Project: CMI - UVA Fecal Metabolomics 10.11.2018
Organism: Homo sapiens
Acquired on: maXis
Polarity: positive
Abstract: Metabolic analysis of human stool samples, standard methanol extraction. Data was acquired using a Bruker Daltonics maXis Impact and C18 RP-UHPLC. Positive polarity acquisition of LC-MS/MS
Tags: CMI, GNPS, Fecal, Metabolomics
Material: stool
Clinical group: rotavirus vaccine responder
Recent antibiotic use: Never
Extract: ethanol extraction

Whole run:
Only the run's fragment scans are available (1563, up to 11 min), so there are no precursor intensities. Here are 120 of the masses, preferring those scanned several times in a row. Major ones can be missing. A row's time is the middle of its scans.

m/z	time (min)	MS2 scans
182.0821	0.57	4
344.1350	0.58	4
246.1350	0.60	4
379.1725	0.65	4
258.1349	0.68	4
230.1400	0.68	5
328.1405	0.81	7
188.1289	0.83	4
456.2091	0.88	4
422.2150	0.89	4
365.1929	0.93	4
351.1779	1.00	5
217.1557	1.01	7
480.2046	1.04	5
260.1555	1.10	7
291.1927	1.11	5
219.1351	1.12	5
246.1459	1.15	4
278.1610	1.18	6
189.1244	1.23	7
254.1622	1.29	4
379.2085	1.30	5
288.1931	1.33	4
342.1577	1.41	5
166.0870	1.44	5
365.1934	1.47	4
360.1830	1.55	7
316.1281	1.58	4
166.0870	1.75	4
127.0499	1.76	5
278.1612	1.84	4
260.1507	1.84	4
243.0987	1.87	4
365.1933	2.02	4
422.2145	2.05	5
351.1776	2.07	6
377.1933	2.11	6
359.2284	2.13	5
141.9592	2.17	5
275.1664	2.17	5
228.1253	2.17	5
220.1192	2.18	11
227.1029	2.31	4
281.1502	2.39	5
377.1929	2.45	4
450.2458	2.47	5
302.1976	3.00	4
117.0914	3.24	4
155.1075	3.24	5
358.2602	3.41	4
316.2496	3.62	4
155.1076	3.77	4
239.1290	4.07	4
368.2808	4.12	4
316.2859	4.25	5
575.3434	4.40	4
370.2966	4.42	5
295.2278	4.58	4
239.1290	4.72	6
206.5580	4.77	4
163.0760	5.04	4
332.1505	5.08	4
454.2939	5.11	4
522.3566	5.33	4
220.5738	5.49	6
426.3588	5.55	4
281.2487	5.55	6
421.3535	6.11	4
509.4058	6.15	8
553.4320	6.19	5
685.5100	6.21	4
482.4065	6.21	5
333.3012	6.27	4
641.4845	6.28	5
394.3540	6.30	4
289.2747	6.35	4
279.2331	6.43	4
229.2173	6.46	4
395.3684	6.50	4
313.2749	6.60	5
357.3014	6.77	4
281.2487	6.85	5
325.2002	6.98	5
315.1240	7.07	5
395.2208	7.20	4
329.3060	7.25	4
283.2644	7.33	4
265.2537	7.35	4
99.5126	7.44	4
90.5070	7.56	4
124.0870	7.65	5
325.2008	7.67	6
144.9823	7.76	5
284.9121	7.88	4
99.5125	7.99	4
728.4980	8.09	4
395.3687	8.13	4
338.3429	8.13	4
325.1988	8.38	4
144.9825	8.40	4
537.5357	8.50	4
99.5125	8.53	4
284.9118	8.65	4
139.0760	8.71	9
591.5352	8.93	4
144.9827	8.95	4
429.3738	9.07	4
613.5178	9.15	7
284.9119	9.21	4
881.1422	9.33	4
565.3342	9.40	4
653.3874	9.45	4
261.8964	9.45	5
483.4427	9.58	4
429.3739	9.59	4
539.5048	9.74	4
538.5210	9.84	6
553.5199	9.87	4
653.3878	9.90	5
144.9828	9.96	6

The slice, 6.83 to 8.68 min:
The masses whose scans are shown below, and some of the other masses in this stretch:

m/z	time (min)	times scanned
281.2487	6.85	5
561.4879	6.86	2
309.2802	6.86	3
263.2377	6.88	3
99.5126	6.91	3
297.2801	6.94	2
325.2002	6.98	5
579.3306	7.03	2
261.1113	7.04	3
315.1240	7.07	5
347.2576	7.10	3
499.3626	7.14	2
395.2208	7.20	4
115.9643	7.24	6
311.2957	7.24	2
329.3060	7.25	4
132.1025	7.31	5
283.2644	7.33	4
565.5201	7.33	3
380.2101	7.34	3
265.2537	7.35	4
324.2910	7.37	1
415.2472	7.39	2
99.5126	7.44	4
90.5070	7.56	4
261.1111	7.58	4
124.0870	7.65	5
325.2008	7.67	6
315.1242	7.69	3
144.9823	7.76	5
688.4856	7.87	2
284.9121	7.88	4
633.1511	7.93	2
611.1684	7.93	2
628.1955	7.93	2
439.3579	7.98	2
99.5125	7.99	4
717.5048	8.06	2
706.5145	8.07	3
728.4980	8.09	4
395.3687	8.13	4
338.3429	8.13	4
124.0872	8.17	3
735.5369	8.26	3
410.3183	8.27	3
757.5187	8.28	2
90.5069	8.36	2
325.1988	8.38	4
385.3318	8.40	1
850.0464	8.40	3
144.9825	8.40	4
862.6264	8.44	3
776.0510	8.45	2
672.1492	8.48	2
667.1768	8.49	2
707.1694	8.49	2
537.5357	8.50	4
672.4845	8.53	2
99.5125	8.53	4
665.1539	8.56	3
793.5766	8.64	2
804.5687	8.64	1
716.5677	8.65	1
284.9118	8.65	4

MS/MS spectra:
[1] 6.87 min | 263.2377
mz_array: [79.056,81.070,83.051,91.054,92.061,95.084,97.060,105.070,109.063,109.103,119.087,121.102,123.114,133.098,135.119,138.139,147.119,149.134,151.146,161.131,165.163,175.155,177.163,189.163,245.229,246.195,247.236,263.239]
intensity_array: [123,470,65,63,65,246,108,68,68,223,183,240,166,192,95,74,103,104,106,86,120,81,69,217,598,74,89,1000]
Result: Ion formula C18H31O+; adduct and structure open. May be an in-source fragment.

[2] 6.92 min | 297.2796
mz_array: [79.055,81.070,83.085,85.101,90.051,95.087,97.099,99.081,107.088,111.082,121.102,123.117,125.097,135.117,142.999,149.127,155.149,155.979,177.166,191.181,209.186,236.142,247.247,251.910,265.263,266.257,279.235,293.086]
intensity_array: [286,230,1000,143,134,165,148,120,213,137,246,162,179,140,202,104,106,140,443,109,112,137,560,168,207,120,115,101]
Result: Ion formula C19H37O2+; adduct and structure open. Much of the strong signal is not assigned to this ion.

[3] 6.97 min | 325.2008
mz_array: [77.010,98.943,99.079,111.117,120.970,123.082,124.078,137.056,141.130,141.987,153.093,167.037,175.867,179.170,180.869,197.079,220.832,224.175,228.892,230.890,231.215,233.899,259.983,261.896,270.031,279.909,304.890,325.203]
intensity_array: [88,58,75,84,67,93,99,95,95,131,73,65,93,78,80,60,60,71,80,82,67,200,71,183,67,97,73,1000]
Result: Fragments with one fitting formula: 123.082 C8H11O+, 111.117 C8H15+.

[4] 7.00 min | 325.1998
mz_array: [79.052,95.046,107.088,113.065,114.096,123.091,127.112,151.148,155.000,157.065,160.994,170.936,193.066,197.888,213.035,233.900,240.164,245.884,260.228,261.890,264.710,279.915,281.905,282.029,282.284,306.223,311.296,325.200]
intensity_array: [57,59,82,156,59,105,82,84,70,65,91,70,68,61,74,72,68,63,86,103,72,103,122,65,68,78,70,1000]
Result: Fragments with one fitting formula: 151.148 C11H19+.

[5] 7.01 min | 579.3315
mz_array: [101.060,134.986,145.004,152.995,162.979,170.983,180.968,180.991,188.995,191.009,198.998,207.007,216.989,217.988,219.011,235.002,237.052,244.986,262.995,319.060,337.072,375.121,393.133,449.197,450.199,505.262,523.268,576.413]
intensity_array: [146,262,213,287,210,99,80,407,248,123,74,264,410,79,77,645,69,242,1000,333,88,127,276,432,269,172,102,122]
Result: Best ion formula, uncertain: C28H52O10P+.
Annotated peaks:
m/z 523.268 C24H44O10P+ loss of C4H8
m/z 449.197 C20H34O9P+ loss of C8H18O
m/z 393.133 C16H26O9P+ loss of C12H26O
m/z 262.995 C8H8O8P+
m/z 244.986 C8H6O7P+
m/z 237.052 C8H14O6P+
m/z 235.002 C7H8O7P+
m/z 216.989 C7H6O6P+
m/z 188.995 C6H6O5P+
m/z 180.991 C4H6O6P+
m/z 162.979 C4H4O5P+
m/z 152.995 C3H6O5P+
m/z 101.060 C5H9O2+

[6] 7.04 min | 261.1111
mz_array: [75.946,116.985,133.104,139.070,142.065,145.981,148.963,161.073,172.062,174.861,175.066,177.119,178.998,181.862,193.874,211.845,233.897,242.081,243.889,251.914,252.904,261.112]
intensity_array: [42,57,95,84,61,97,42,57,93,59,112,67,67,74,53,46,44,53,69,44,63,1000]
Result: Best ion formula, uncertain: C13H18NaO4+. A better scan would help confirm this.

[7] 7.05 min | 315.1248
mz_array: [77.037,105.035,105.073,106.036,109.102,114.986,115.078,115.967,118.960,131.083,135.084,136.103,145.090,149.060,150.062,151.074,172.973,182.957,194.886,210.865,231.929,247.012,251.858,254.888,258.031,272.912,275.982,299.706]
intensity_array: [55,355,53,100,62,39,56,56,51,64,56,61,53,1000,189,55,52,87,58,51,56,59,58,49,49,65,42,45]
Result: Likely Diethylene glycol dibenzoate, O=C(OCCOCCOC(=O)c1ccccc1)c1ccccc1 or a close isomer (C18H18O5, [M+H]+).
Annotated peaks:
m/z 149.060 C9H9O2+ loss of C9H10O3
m/z 109.102 C8H13+
Ranked candidates for C18H18O5 [M+H]+:
Diethylene glycol dibenzoate, O=C(OCCOCCOC(=O)c1ccccc1)c1ccccc1: 0.43
none of these: 0.57

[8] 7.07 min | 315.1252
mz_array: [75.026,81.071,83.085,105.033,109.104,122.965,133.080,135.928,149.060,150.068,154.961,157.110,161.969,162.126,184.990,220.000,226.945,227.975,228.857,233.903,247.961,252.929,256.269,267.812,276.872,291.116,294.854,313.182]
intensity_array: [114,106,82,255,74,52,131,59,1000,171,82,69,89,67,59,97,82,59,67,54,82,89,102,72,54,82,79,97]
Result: Ion C18H19O5+, likely [M+H]+ of C18H18O5; structure open. A better scan would help confirm this.
Annotated peaks:
m/z 150.068 C9H10O2+•
m/z 149.060 C9H9O2+ loss of C9H10O3
m/z 105.033 C7H5O+
m/z 83.085 C6H11+
m/z 81.071 C6H9+
Ranked candidates for C18H18O5 [M+H]+:
Diethylene glycol dibenzoate, O=C(OCCOCCOC(=O)c1ccccc1)c1ccccc1: 0.39
none of these: 0.61

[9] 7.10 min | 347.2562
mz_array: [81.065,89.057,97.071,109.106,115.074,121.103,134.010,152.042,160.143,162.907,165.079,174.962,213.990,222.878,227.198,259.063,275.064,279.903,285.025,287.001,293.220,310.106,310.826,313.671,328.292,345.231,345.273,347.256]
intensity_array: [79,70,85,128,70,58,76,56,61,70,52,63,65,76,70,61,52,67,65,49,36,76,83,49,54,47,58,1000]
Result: Best ion formula, uncertain: C20H36NaO3+. Another ion of the same compound would help confirm this.

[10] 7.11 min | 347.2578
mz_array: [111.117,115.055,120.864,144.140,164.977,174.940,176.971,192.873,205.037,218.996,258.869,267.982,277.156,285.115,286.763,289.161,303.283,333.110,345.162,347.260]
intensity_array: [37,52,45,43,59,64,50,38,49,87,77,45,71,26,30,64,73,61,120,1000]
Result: Fragments with one fitting formula: 144.140 C8H18NO+, 115.055 C9H7+, 111.117 C8H15+.

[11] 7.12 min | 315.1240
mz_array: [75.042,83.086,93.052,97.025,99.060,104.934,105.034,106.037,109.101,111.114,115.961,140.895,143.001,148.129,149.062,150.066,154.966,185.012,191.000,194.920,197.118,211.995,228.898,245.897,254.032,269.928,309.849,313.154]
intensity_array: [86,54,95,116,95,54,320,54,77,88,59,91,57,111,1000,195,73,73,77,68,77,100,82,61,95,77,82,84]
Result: Best ion formula, uncertain: C18H19O5+. Much of the strong signal is not assigned to this ion.

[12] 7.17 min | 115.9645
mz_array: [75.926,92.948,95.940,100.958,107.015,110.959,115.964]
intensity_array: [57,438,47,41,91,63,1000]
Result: Likely inorganic or metal-containing ion.

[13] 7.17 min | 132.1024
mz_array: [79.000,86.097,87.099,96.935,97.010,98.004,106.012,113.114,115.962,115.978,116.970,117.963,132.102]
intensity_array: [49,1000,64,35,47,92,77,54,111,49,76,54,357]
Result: Tentatively Leucine, CC(C)CC(N)C(=O)O or a related isomer (C6H13NO2, [M+H]+).
Annotated peaks:
m/z 132.102 precursor
m/z 86.097 C5H12N+ loss of CH2O2

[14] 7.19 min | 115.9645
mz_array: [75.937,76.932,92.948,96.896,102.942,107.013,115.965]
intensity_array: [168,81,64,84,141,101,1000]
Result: Likely inorganic or metal-containing ion.

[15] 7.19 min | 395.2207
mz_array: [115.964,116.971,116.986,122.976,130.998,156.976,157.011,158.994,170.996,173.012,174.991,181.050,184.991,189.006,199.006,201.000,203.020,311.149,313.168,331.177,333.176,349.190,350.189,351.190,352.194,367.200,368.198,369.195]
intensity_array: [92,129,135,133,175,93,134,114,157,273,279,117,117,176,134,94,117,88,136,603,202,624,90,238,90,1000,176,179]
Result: Probably not a sample metabolite as such: iron adduct ion, FeC17H38N3O2Na+.

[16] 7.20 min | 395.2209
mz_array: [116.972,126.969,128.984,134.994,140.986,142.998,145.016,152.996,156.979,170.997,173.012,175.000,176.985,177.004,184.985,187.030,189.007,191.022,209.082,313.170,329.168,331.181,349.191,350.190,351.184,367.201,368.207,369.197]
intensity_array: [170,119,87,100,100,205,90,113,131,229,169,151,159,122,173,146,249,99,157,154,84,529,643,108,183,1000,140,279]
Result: Probably not a sample metabolite as such: iron adduct ion, FeC17H38N3O2Na+.

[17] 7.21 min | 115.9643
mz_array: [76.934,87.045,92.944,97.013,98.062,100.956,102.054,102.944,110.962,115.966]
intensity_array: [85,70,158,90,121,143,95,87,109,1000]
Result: Likely inorganic or metal-containing ion. A better scan would help confirm this.

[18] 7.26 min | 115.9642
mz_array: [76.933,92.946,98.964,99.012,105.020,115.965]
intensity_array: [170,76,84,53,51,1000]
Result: Likely inorganic or metal-containing ion. A better scan would help confirm this.

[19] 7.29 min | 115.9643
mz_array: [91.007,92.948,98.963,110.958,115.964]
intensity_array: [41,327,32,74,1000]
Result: Likely inorganic or metal-containing ion. A better scan would help confirm this.

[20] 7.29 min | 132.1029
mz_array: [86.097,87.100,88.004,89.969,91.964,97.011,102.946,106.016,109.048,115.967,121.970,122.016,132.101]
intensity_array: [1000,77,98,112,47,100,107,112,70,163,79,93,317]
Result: Tentatively Leucine, CC(C)CC(N)C(=O)O or a related isomer (C6H13NO2, [M+H]+).
Annotated peaks:
m/z 132.101 precursor
m/z 86.097 C5H12N+ loss of CH2O2

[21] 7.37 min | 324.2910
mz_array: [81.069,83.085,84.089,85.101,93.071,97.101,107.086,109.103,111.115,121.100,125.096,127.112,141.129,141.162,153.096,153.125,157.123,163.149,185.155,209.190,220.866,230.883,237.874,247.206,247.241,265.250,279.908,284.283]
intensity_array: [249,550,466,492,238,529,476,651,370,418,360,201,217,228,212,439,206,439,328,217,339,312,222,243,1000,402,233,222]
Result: Ion formula C20H38NO2+; adduct and structure open. A better scan would help confirm this.

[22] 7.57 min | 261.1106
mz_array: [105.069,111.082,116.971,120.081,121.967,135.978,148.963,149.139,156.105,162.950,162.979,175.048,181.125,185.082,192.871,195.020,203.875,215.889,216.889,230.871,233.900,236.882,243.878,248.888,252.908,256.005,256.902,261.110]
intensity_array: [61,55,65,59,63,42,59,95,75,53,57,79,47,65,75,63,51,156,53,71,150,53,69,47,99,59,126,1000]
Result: Fragments with one fitting formula: 149.139 C5H17N4O+, 120.081 C8H10N+, 105.069 C8H9+. Possible markers: 120.081 (phenylalanine immonium).

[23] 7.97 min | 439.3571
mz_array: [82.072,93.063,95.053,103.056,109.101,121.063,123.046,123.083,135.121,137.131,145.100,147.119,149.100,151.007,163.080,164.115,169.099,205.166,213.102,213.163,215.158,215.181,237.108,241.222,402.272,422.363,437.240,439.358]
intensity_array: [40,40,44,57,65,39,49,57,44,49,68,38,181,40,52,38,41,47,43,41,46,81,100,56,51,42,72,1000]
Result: Ion formula C30H47O2+; adduct and structure open. A better scan would help confirm this.

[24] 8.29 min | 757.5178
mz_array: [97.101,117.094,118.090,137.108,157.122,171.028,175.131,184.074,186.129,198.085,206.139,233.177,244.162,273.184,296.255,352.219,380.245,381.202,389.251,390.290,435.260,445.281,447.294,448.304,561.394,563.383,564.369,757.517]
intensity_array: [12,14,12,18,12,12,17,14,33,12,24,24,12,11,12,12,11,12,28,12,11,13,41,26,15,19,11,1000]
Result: Fragments with one fitting formula: 137.108 C8H13N2+, 97.101 C7H13+.

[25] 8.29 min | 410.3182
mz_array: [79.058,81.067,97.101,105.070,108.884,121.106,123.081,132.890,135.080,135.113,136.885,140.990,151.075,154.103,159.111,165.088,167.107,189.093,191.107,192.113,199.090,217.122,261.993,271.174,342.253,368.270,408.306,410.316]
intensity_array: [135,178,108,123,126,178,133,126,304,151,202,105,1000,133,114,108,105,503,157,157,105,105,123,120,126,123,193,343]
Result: Precursor loses C3H6 to 368.270. Fragments with one fitting formula: 135.113 C5H15N2O2+, 123.081 C8H11O+, 105.070 C8H9+, 97.101 C7H13+.

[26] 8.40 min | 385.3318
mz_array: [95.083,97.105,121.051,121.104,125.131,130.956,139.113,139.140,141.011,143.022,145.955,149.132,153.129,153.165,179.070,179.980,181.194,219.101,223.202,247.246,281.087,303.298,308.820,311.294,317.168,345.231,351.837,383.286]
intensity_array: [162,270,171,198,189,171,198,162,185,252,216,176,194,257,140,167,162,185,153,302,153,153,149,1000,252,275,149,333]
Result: Best ion formula, uncertain: C23H45O4+. Much of the strong signal is not assigned to this ion.

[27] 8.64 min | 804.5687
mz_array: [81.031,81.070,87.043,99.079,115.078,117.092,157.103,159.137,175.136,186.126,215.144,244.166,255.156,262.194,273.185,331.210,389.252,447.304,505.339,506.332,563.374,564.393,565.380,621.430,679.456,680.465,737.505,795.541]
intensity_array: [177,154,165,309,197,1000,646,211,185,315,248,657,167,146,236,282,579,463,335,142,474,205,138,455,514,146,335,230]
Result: Fragments with one fitting formula: 117.092 C6H13O2+, 81.070 C6H9+.

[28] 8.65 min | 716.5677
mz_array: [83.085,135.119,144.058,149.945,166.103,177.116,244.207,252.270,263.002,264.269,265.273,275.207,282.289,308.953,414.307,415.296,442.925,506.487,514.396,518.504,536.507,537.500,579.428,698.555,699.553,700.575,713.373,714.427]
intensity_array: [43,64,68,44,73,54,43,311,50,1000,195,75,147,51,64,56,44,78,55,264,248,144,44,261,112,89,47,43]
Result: Ion C40H78NO9+, likely [M+H]+ of C40H77NO9; structure open.
Annotated peaks:
m/z 698.555 C40H76NO8+ loss of H2O
m/z 536.507 C34H66NO3+ loss of C6H12O6
m/z 264.269 C18H34N+
m/z 252.270 C17H34N+
m/z 244.207 C17H26N+
m/z 83.085 C6H11+

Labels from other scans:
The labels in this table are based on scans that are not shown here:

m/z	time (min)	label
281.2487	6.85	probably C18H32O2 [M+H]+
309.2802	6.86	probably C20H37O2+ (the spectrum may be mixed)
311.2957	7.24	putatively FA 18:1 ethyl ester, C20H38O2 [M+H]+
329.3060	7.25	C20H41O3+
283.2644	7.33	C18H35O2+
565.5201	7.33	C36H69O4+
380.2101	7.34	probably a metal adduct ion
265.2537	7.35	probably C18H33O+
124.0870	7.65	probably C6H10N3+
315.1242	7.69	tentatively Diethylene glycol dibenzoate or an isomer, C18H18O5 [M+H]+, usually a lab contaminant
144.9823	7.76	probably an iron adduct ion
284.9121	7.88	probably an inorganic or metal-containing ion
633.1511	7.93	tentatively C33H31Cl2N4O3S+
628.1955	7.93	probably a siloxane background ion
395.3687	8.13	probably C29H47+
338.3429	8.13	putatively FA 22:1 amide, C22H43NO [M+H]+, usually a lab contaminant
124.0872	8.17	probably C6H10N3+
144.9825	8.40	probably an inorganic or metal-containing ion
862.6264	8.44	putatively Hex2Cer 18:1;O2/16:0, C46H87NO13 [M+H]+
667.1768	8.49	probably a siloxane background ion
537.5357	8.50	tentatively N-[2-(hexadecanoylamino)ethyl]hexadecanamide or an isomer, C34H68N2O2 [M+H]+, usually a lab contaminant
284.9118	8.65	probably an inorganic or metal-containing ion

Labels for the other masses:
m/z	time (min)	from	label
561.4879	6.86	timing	probably [2M+H]+ of the molecule that gives 281.2487 (C18H32O2)
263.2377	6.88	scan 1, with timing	probably [M+H-H2O]+ of the molecule that gives 281.2487 (C18H32O2)
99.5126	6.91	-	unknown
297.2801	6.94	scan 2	probably C19H37O2+ (the spectrum may be mixed)
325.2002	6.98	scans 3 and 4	unknown
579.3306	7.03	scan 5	tentatively C28H52O10P+
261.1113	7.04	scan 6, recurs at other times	tentatively C13H18NaO4+ (perhaps background, or a peak's tail)
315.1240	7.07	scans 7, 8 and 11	likely Diethylene glycol dibenzoate or an isomer, C18H18O5 [M+H]+, usually a lab contaminant
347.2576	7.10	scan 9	tentatively C20H36NaO3+
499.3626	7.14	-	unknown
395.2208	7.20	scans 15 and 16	probably an iron adduct ion
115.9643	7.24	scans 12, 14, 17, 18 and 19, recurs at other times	probably an inorganic or metal-containing ion (perhaps background, or a peak's tail)
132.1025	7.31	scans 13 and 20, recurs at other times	tentatively Leucine or an isomer, C6H13NO2 [M+H]+ (perhaps background, or a peak's tail)
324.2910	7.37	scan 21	probably C20H38NO2+
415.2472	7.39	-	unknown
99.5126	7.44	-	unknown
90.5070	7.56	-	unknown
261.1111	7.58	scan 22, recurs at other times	unknown (perhaps background, or a peak's tail)
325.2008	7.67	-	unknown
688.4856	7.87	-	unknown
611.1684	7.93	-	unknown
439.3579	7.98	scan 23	probably C30H47O2+
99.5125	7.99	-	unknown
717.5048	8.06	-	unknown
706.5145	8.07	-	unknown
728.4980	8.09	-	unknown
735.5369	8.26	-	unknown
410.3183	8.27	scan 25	unknown
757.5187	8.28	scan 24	unknown
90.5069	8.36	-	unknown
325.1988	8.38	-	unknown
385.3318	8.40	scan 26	tentatively C23H45O4+ (the spectrum may be mixed)
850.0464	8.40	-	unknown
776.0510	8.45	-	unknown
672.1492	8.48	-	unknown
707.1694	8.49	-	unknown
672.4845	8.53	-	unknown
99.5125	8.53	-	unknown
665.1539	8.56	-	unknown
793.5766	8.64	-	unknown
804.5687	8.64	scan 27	unknown
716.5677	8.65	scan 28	probably C40H77NO9 [M+H]+

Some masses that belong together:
- At 6.85 min, 3 masses probably come from one molecule, C18H32O2: 281.2487 [M+H]+, 263.2377 [M+H-H2O]+ and 561.4879 [2M+H]+.